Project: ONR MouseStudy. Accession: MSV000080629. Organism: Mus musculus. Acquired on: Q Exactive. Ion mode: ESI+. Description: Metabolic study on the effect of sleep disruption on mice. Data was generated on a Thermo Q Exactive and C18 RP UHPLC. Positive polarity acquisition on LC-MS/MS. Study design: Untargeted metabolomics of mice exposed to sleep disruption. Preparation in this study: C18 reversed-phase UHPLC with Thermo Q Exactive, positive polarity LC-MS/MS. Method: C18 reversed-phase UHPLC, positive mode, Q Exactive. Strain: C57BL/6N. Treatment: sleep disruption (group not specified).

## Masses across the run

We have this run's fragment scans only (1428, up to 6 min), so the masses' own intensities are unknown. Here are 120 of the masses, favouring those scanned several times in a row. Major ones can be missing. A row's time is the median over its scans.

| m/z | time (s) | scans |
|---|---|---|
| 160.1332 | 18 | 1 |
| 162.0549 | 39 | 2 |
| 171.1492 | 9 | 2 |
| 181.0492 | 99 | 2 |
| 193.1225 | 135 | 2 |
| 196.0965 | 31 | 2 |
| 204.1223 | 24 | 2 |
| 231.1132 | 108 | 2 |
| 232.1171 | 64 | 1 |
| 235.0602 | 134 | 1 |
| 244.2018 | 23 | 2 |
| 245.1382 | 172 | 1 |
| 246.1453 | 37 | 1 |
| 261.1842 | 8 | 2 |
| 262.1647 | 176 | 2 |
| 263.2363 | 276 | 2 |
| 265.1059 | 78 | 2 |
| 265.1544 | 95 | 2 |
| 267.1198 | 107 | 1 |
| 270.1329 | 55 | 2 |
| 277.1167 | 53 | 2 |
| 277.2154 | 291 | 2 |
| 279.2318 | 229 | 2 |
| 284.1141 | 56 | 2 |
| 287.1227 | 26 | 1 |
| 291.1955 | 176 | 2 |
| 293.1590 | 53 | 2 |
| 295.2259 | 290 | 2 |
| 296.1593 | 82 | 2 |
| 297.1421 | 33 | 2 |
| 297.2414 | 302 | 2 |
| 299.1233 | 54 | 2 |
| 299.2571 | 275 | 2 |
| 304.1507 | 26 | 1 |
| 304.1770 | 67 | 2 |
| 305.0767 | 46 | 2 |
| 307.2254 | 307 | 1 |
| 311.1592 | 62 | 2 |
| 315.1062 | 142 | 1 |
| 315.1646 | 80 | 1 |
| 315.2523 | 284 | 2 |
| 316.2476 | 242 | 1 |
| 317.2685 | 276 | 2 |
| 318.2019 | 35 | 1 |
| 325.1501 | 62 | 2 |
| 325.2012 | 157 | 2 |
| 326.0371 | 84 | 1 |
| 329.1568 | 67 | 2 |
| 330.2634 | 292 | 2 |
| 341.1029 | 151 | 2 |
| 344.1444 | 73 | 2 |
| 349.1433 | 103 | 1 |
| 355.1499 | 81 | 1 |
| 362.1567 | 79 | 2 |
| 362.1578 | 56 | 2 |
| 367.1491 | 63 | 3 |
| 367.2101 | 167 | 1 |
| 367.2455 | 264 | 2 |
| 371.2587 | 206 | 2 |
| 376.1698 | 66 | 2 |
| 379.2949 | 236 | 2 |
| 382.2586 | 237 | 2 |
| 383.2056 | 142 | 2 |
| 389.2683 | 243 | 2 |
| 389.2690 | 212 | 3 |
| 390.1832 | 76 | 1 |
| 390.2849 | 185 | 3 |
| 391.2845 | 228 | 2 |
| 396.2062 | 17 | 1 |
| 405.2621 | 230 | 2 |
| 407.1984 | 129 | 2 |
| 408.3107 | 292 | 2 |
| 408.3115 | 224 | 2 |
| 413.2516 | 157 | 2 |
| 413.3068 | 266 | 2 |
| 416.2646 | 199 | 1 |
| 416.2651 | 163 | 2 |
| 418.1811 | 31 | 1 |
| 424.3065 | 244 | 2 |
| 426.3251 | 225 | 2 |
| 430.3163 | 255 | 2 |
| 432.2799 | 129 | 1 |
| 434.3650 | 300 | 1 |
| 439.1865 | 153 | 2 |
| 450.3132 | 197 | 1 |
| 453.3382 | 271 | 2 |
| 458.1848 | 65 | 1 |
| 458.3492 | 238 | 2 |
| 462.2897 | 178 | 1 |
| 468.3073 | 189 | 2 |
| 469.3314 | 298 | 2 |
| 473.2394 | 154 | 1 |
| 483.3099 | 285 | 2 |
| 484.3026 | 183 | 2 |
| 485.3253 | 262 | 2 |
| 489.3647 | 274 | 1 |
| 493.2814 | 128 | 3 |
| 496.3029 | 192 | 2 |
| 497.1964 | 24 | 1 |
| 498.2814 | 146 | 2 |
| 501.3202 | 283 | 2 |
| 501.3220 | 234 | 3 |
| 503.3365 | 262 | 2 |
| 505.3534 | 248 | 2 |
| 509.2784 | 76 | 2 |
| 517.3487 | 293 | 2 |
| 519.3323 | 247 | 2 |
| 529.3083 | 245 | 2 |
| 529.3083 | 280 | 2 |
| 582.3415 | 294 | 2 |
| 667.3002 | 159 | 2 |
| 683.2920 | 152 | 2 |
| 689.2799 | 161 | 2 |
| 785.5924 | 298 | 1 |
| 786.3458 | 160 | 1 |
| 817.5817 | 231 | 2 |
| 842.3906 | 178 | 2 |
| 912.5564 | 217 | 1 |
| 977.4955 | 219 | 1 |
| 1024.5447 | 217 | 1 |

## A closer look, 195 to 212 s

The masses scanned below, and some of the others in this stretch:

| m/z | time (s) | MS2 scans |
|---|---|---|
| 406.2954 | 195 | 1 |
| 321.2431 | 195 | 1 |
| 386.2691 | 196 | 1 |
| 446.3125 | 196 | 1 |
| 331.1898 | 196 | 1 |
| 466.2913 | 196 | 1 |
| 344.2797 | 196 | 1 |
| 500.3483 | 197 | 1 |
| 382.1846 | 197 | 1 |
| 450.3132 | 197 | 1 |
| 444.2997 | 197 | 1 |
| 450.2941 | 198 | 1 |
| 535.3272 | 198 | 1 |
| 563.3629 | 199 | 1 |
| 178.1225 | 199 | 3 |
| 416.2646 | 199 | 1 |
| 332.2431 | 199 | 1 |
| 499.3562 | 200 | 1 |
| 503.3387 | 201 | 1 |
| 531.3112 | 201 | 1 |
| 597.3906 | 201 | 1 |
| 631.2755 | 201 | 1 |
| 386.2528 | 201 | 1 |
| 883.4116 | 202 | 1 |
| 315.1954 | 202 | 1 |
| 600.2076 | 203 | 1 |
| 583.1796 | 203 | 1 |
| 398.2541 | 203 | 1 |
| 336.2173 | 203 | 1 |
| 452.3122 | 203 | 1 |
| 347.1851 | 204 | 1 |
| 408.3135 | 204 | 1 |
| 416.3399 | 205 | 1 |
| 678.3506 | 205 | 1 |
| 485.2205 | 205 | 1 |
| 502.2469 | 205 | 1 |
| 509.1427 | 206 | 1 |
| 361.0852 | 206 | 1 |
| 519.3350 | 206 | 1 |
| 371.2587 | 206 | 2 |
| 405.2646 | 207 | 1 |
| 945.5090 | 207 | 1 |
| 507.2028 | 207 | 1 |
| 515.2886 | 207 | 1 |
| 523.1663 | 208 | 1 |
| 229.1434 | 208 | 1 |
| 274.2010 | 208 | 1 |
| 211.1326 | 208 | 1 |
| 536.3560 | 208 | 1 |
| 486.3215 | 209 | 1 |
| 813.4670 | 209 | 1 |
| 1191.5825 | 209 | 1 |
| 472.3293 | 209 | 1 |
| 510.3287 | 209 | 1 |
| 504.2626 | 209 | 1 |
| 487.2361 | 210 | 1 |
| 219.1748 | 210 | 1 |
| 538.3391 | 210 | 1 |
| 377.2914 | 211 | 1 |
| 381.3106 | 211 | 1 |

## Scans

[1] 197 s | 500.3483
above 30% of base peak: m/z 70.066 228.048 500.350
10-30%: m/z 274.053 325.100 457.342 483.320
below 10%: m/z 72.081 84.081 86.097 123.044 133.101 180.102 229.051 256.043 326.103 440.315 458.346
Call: Neutral losses: NH3 to 483.320, HNCO to 457.342. Small ions: 86.097 C5H12N+, 84.081 C5H10N+, 72.081 C4H10N+, 70.066 C4H8N+. Formula: undetermined. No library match.

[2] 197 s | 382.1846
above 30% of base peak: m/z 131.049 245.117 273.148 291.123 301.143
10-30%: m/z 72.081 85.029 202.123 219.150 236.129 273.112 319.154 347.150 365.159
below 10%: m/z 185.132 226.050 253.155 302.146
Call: Ion formula C19H28NO7+; adduct and structure open.
Peak assignments: 85.029 C4H5O2+ | 131.049 C9H7O+ | 185.132 C14H17+ | 202.123 C13H16NO+ | 236.129 C13H18NO3+ | 245.117 C15H17O3+ | 273.112 C16H17O4+ | 273.148 C17H21O3+ | 291.123 C16H19O5+ loss of C3H9NO2 | 301.143 C18H21O4+ | 319.154 C18H23O5+ loss of CH5NO2 | 347.150 C19H23O6+ loss of H2O + NH3 | 365.159 C19H25O7+ loss of NH3

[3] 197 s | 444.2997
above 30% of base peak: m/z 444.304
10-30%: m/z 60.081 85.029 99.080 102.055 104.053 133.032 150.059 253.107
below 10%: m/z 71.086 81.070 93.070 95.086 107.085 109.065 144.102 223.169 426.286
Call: Small ions: 107.085 C8H11+, 102.055 C4H8NO2+, 95.086 C7H11+, 93.070 C7H9+, 85.029 C4H5O2+, 81.070 C6H9+, 71.086 C5H11+, 60.081 C3H10N+. Formula: undetermined. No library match.

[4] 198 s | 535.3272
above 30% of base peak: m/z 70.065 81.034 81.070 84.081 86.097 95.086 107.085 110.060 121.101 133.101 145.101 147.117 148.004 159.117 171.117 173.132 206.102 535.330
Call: Small ions: 173.132 C13H17+, 171.117 C13H15+, 159.117 C12H15+, 147.117 C11H15+, 145.101 C11H13+, 107.085 C8H11+, 95.086 C7H11+, 86.097 C5H12N+, 84.081 C5H10N+, 81.070 C6H9+, 70.065 C4H8N+. Formula candidates: C31H43N4O4+, score 0.17. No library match.

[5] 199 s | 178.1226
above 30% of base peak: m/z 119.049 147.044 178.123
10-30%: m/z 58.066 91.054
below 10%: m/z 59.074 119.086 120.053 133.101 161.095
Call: C11H16NO+; most likely C11H16NO as [M]+. No structure assigned.
Structure candidates for C11H16NO [M]+, most likely first: (2-formylphenyl)methyl-trimethylazanium, C[N+](C)(C)Cc1ccccc1C=O (0.31) | trimethyl(phenacyl)azanium, C[N+](C)(C)CC(=O)c1ccccc1 (0.18) | (3-formylphenyl)methyl-trimethylazanium, C[N+](C)(C)Cc1cccc(C=O)c1 (0.11) | not listed (0.40)
Peak assignments: 58.066 C3H8N+ | 91.054 C7H7+ loss of C4H9NO | 119.049 C8H7O+ loss of C3H9N | 178.123 precursor

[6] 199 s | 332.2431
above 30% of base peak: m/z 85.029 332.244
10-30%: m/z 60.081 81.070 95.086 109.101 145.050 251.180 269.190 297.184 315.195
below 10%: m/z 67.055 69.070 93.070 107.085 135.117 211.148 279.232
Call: Level 3: CAR 10:0;O | C17H33NO5 | [M+H]+.
Peak assignments: 60.081 C3H10N+ | 67.055 C5H7+ | 69.070 C5H9+ | 81.070 C6H9+ | 85.029 C4H5O2+ | 93.070 C7H9+ | 95.086 C7H11+ | 107.085 C8H11+ | 109.101 C8H13+ | 135.117 C10H15+ | 145.050 C6H9O4+ | 332.244 precursor

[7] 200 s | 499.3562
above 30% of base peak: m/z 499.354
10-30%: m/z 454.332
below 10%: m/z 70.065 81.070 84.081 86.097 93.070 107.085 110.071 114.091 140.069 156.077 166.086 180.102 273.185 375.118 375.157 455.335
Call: Small ions: 107.085 C8H11+, 93.070 C7H9+, 86.097 C5H12N+, 84.081 C5H10N+, 81.070 C6H9+, 70.065 C4H8N+. Formula candidates: C27H51N2O4S+, score 0.23. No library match.

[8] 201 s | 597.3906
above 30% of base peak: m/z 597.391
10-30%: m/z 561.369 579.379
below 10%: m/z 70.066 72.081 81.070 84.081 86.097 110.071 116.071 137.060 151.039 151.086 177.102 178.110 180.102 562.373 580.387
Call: C35H53N2O6+; most likely C35H52N2O6 as [M+H]+. No structure assigned.
Structure candidates, most likely first: CC(O)(C1OC1C(C)(O)C(C)(CO)CCc1ccnc(N)c1)C1CCC2(O)C3=CC(O)C4CC(O)CCC4(C)C3CCC12C as [M+H-H2O]+ (in silico) (0.12) | CC(C(O)CC(=CCC=O)C(C)(C)CCn1ccnc1)C1CCC2(O)C3=CC(=O)C4CC(O)C(O)CC4(C)C3CCC12C as [M+H]+ (0.11) | CC(O)(C1OC1C(C)(O)C(C)(C)CCc1ccnc(N)c1)C1CCC2(O)C3=CC(=O)C4CC(O)CCC4(C)C3CCC12C as [M+H]+ (0.10) | not listed (0.67)
Peak assignments: 70.066 C4H8N+ | 72.081 C4H10N+ | 81.070 C6H9+ | 84.081 C5H10N+ | 86.097 C5H12N+ | 116.071 C5H10NO2+ | 137.060 C8H9O2+ | 151.039 C8H7O3+ | 151.086 C8H11N2O+ | 177.102 C10H13N2O+ | 180.102 C10H14NO2+ | 561.369 C35H49N2O4+ loss of 2 H2O | 579.379 C35H51N2O5+ loss of H2O | 580.387 C35H52N2O5+• | 597.391 precursor

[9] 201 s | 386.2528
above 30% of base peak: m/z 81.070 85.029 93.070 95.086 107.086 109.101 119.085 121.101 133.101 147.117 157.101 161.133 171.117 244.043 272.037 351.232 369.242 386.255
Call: acylcarnitine; CAR 13:2;O2; C20H35NO6; [M+H]+.
Peak assignments: 81.070 C6H9+ | 85.029 C4H5O2+ | 93.070 C7H9+ | 95.086 C7H11+ | 107.086 C8H11+ | 109.101 C8H13+ | 119.085 C9H11+ | 147.117 C11H15+ | 157.101 C12H13+ | 161.133 C12H17+ | 171.117 C13H15+ | 386.255 precursor

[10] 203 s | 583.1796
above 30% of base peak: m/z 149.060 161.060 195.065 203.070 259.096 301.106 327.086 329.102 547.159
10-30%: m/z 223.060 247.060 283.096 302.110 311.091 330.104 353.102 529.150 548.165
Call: C30H31O12+; most likely C30H30O12 as [M+H]+. No structure assigned.
Peak assignments: 149.060 C9H9O2+ | 161.060 C10H9O2+ | 195.065 C10H11O4+ | 203.070 C12H11O3+ | 223.060 C11H11O5+ | 247.060 C13H11O5+ | 259.096 C15H15O4+ | 283.096 C17H15O4+ | 301.106 C17H17O5+ | 311.091 C18H15O5+ | 327.086 C18H15O6+ | 329.102 C18H17O6+ | 353.102 C20H17O6+ | 529.150 C30H25O9+ loss of 3 H2O | 547.159 C30H27O10+ loss of 2 H2O

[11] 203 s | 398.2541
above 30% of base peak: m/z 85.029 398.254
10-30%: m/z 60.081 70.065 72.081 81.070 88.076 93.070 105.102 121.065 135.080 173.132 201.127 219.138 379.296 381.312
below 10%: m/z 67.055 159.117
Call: acylcarnitine; CAR 14:3;O2; C21H35NO6; [M+H]+.
Peak assignments: 60.081 C3H10N+ | 67.055 C5H7+ | 70.065 C4H8N+ | 72.081 C4H10N+ | 81.070 C6H9+ | 85.029 C4H5O2+ | 88.076 C4H10NO+ | 93.070 C7H9+ | 121.065 C8H9O+ | 135.080 C9H11O+ | 159.117 C12H15+ | 173.132 C13H17+ | 201.127 C14H17O+ | 219.138 C14H19O2+ | 398.254 precursor

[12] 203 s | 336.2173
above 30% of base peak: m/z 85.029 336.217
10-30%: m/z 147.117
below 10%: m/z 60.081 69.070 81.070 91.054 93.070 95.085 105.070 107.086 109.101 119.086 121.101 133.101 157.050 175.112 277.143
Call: Ion formula C19H30NO4+; adduct and structure open. Likely class: Fatty Acyls.
Peak assignments: 60.081 C3H10N+ | 69.070 C5H9+ | 81.070 C6H9+ | 85.029 C4H5O2+ | 91.054 C7H7+ | 93.070 C7H9+ | 95.085 C7H11+ | 105.070 C8H9+ | 107.086 C8H11+ | 109.101 C8H13+ | 119.086 C9H11+ | 147.117 C11H15+ | 157.050 C7H9O4+ | 175.112 C12H15O+ | 277.143 C16H21O4+ loss of C3H9N | 336.217 precursor

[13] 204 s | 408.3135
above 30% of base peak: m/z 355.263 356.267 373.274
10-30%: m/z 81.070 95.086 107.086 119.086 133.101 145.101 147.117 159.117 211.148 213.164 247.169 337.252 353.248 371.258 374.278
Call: Ion formula C24H42NO4+; adduct and structure open. A better scan would help confirm this.
Structure candidates for C24H38O4 [M+NH4]+, most likely first: Apocholic acid, CC(CCC(=O)O)C1CCC2=C3CCC4CC(O)CCC4(C)C3CC(O)C21C (0.28) | 7alpha-hydroxy-3-oxo-5beta-cholan-24-oate, CC(CCC(=O)O)C1CCC2C3C(O)CC4CC(=O)CCC4(C)C3CCC12C (0.09) | not listed (0.63)
Peak assignments: 81.070 C6H9+ | 95.086 C7H11+ | 107.086 C8H11+ | 119.086 C9H11+ | 145.101 C11H13+ | 147.117 C11H15+ | 159.117 C12H15+ | 211.148 C16H19+ | 213.164 C16H21+ | 247.169 C16H23O2+ | 337.252 C24H33O+ | 355.263 C24H35O2+ loss of 2 H2O + NH3 | 373.274 C24H37O3+ loss of H2O + NH3

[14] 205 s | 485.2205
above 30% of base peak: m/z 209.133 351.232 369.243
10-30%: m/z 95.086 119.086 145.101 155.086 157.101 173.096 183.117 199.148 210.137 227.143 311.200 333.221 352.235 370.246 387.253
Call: C24H37O8S+; most likely C24H36O8S as [M+H]+. No structure assigned.
Peak assignments: 95.086 C7H11+ | 119.086 C9H11+ | 145.101 C11H13+ | 155.086 C12H11+ | 157.101 C12H13+ | 173.096 C12H13O+ | 183.117 C14H15+ | 199.148 C15H19+ | 209.133 C16H17+ | 227.143 C16H19O+ | 311.200 C21H27O2+ | 387.253 C24H35O4+ loss of H2O4S

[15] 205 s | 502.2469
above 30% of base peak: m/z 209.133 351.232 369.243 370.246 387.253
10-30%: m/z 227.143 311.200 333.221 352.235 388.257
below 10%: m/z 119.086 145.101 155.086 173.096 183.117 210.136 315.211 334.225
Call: Appears at about the same time as scan 14, and the two masses fit one molecule, C24H36O8S, as [M+H]+ there and [M+NH4]+ here. That would make the ion C24H40NO8S+.

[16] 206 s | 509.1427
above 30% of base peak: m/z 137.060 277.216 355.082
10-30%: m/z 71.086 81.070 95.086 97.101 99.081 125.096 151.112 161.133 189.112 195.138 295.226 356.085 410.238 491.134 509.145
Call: Neutral losses: H2O to 491.134. Small ions: 161.133 C12H17+, 97.101 C7H13+, 95.086 C7H11+, 81.070 C6H9+, 71.086 C5H11+. Formula candidates: C20H30O13P+, score 0.47. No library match.

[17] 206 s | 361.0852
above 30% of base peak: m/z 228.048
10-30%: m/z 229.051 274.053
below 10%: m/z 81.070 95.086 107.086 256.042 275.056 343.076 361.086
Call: Formula candidates: C17H17N2O5S+, score 0.61. The first would be C17H16N2O5S as [M+H]+. If C17H17N2O5S+: assigned ions: 274.053 C14H12NO3S+, 256.042 C14H10NO2S+, 228.048 C13H10NOS+. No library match.

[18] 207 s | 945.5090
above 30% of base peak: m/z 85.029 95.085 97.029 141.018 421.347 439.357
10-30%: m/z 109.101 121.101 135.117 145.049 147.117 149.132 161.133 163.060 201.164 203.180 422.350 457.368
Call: Small ions: 161.133 C12H17+, 149.132 C11H17+, 147.117 C11H15+, 135.117 C10H15+, 109.101 C8H13+, 95.085 C7H11+, 85.029 C4H5O2+. Formula: undetermined. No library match.

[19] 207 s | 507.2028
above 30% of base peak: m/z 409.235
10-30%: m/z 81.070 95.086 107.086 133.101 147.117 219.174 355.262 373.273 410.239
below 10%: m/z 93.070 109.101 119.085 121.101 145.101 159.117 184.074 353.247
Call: Elutes with scan 14, and together they fit one molecule, C24H36O8S, as [M+H]+ there and [M+Na]+ here. That would make the ion C24H36NaO8S+.
Peak assignments: 81.070 C6H9+ | 93.070 C7H9+ | 95.086 C7H11+ | 107.086 C8H11+ | 109.101 C8H13+ | 119.085 C9H11+ | 145.101 C11H13+ | 147.117 C11H15+ | 159.117 C12H15+ | 219.174 C15H23O+ | 353.247 C22H34NaO2+ | 355.262 C22H36NaO2+ | 409.235 C24H34NaO4+ loss of H2O4S

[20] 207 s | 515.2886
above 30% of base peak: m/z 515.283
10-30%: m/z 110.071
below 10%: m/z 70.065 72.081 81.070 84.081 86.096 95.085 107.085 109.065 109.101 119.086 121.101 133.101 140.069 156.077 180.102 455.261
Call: Small ions: 119.086 C9H11+, 109.101 C8H13+, 107.085 C8H11+, 95.085 C7H11+, 86.096 C5H12N+, 84.081 C5H10N+, 81.070 C6H9+, 72.081 C4H10N+, 70.065 C4H8N+. Formula: undetermined. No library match.

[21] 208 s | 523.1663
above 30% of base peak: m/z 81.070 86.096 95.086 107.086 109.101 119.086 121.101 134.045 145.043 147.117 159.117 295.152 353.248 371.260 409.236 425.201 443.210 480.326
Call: Neutral losses: SO3 to 443.210. Small ions: 159.117 C12H15+, 147.117 C11H15+, 119.086 C9H11+, 109.101 C8H13+, 107.086 C8H11+, 95.086 C7H11+, 86.096 C5H12N+, 81.070 C6H9+. Formula: undetermined. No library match.

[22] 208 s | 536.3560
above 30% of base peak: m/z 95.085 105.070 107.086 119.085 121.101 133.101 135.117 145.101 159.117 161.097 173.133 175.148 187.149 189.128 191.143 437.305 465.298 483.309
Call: Ion formula C30H50NO7+; adduct and structure open.
Peak assignments: 95.085 C7H11+ | 105.070 C8H9+ | 107.086 C8H11+ | 119.085 C9H11+ | 135.117 C10H15+ | 145.101 C11H13+ | 159.117 C12H15+ | 161.097 C11H13O+ | 173.133 C13H17+ | 175.148 C13H19+ | 187.149 C14H19+ | 189.128 C13H17O+ | 191.143 C13H19O+ | 437.305 C29H41O3+ | 465.298 C30H41O4+ | 483.309 C30H43O5+ loss of 2 H2O + NH3

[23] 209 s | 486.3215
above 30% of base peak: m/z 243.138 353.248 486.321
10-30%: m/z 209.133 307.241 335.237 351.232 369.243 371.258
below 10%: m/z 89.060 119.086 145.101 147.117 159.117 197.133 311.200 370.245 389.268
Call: Best ion formula, uncertain: C29H44NO5+.
Peak assignments: 119.086 C9H11+ | 145.101 C11H13+ | 147.117 C11H15+ | 159.117 C12H15+ | 197.133 C15H17+ | 209.133 C16H17+ | 243.138 C16H19O2+ | 307.241 C23H31+ | 311.200 C21H27O2+ | 335.237 C24H31O+ | 351.232 C24H31O2+ | 353.248 C24H33O2+ | 369.243 C24H33O3+ | 371.258 C24H35O3+ | 389.268 C24H37O4+ loss of C5H7NO | 486.321 precursor

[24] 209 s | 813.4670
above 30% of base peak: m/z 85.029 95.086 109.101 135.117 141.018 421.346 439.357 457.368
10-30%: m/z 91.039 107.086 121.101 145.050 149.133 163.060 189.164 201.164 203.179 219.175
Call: Best ion formula, uncertain: C42H69O15+.
Peak assignments: 85.029 C4H5O2+ | 91.039 C3H7O3+ | 95.086 C7H11+ | 107.086 C8H11+ | 109.101 C8H13+ | 135.117 C10H15+ | 141.018 C6H5O4+ | 145.050 C6H9O4+ | 149.133 C11H17+ | 163.060 C6H11O5+ | 189.164 C14H21+ | 201.164 C15H21+ | 203.179 C15H23+ | 219.175 C15H23O+ | 421.346 C30H45O+ | 439.357 C30H47O2+ | 457.368 C30H49O3+

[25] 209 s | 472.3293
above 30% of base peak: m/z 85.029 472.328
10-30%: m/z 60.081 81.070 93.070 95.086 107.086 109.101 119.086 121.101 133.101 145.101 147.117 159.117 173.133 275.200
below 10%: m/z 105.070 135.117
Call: C25H46NO7+; most likely C25H45NO7 as [M+H]+. No structure assigned.
Peak assignments: 60.081 C3H10N+ | 81.070 C6H9+ | 85.029 C4H5O2+ | 93.070 C7H9+ | 95.086 C7H11+ | 105.070 C8H9+ | 107.086 C8H11+ | 109.101 C8H13+ | 119.086 C9H11+ | 135.117 C10H15+ | 145.101 C11H13+ | 147.117 C11H15+ | 159.117 C12H15+ | 173.133 C13H17+ | 472.328 precursor

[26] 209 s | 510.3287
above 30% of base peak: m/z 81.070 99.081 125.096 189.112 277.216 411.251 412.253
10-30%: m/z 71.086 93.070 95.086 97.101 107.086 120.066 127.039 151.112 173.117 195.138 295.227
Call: Best ion formula, uncertain: C24H48NO10+. A better scan would help confirm this.
Peak assignments: 71.086 C5H11+ | 81.070 C6H9+ | 93.070 C7H9+ | 95.086 C7H11+ | 97.101 C7H13+ | 99.081 C6H11O+ | 107.086 C8H11+ | 125.096 C8H13O+ | 127.039 C6H7O3+ | 151.112 C10H15O+ | 173.117 C9H17O3+ | 189.112 C9H17O4+ | 195.138 C12H19O2+ | 277.216 C18H29O2+

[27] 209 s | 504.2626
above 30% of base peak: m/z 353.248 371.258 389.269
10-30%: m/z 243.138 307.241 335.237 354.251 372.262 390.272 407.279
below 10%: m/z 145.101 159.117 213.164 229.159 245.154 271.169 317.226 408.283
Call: C24H42NO8S+; most likely C24H38O8S as [M+NH4]+. No structure assigned.

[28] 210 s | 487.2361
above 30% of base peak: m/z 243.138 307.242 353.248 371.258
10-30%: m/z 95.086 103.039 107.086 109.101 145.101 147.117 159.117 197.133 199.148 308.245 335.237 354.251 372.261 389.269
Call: Comes out with scan 27, and the two masses fit one molecule, C24H38O8S, as [M+NH4]+ there and [M+H]+ here. That would make the ion C24H39O8S+.
Peak assignments: 95.086 C7H11+ | 103.039 C4H7O3+ | 107.086 C8H11+ | 109.101 C8H13+ | 145.101 C11H13+ | 147.117 C11H15+ | 159.117 C12H15+ | 197.133 C15H17+ | 199.148 C15H19+ | 243.138 C16H19O2+ | 307.242 C23H31+ | 389.269 C24H37O4+ loss of H2O4S

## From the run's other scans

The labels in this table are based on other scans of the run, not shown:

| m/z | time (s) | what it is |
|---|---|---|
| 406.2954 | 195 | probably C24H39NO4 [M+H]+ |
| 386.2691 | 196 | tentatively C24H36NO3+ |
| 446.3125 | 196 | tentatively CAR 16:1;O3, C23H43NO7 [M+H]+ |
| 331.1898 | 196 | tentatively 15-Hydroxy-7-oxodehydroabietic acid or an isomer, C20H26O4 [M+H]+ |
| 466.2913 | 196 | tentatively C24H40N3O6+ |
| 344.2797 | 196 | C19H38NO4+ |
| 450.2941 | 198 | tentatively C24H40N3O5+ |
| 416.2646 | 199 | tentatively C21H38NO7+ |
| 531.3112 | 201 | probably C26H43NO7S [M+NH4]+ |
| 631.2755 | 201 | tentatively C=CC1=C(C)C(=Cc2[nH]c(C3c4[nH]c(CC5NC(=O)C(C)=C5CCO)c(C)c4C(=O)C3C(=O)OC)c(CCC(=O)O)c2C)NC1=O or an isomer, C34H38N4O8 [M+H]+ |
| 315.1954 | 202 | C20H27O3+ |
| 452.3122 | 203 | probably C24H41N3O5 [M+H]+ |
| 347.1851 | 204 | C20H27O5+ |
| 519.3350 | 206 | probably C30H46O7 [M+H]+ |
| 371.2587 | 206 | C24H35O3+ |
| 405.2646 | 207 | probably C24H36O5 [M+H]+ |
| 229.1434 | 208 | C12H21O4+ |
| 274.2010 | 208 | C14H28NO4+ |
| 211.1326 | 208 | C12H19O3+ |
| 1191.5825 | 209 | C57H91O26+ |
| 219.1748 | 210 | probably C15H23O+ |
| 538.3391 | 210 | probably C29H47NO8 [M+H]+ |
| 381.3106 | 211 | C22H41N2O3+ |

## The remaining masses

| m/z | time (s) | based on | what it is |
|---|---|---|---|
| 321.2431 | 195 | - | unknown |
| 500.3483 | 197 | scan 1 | unknown |
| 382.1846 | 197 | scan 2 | C19H28NO7+ |
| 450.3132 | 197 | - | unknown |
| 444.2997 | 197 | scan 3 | unknown |
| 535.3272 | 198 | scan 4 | unknown |
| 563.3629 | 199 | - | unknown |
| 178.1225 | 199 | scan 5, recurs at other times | probably C11H16NO [M]+ (perhaps background, or a peak's tail) |
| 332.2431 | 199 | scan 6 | CAR 10:0;O, C17H33NO5 [M+H]+ |
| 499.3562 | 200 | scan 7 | unknown |
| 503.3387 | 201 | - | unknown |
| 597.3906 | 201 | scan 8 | probably C35H52N2O6 [M+H]+ |
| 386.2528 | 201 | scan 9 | CAR 13:2;O2, C20H35NO6 [M+H]+ |
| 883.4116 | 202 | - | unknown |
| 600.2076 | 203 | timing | probably [M+NH4]+ of the molecule that gives 583.1796 (C30H30O12) |
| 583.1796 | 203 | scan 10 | probably C30H30O12 [M+H]+ |
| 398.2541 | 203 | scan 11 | CAR 14:3;O2, C21H35NO6 [M+H]+ |
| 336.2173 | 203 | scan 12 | C19H30NO4+ |
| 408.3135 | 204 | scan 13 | probably C24H42NO4+ |
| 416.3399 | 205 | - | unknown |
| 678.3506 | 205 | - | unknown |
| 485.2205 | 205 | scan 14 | probably C24H36O8S [M+H]+ |
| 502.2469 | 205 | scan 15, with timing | probably [M+NH4]+ of the molecule that gives 485.2205 (C24H36O8S) |
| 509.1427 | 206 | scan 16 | unknown |
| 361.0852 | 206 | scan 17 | unknown |
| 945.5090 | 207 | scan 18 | unknown |
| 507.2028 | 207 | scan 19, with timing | probably [M+Na]+ of the molecule that gives 485.2205 (C24H36O8S) |
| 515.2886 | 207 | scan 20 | unknown |
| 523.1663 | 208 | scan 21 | unknown |
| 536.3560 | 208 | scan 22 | C30H50NO7+ |
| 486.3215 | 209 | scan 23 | tentatively C29H44NO5+ |
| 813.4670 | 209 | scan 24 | tentatively C42H69O15+ |
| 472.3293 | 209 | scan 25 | probably C25H45NO7 [M+H]+ |
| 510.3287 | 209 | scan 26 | tentatively C24H48NO10+ |
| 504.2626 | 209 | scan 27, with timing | probably [M+NH4]+ of the molecule that gives 487.2361 (C24H38O8S) |
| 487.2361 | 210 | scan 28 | probably C24H38O8S [M+H]+ |
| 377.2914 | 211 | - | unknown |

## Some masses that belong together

- At 203 s, 2 masses probably come from one molecule, C30H30O12: 583.1796 [M+H]+ and 600.2076 [M+NH4]+.
- At 205 s, 3 masses probably come from one molecule, C24H36O8S: 485.2205 [M+H]+, 507.2028 [M+Na]+ and 502.2469 [M+NH4]+.
- At 210 s, 2 masses probably come from one molecule, C24H38O8S: 487.2361 [M+H]+ and 504.2626 [M+NH4]+.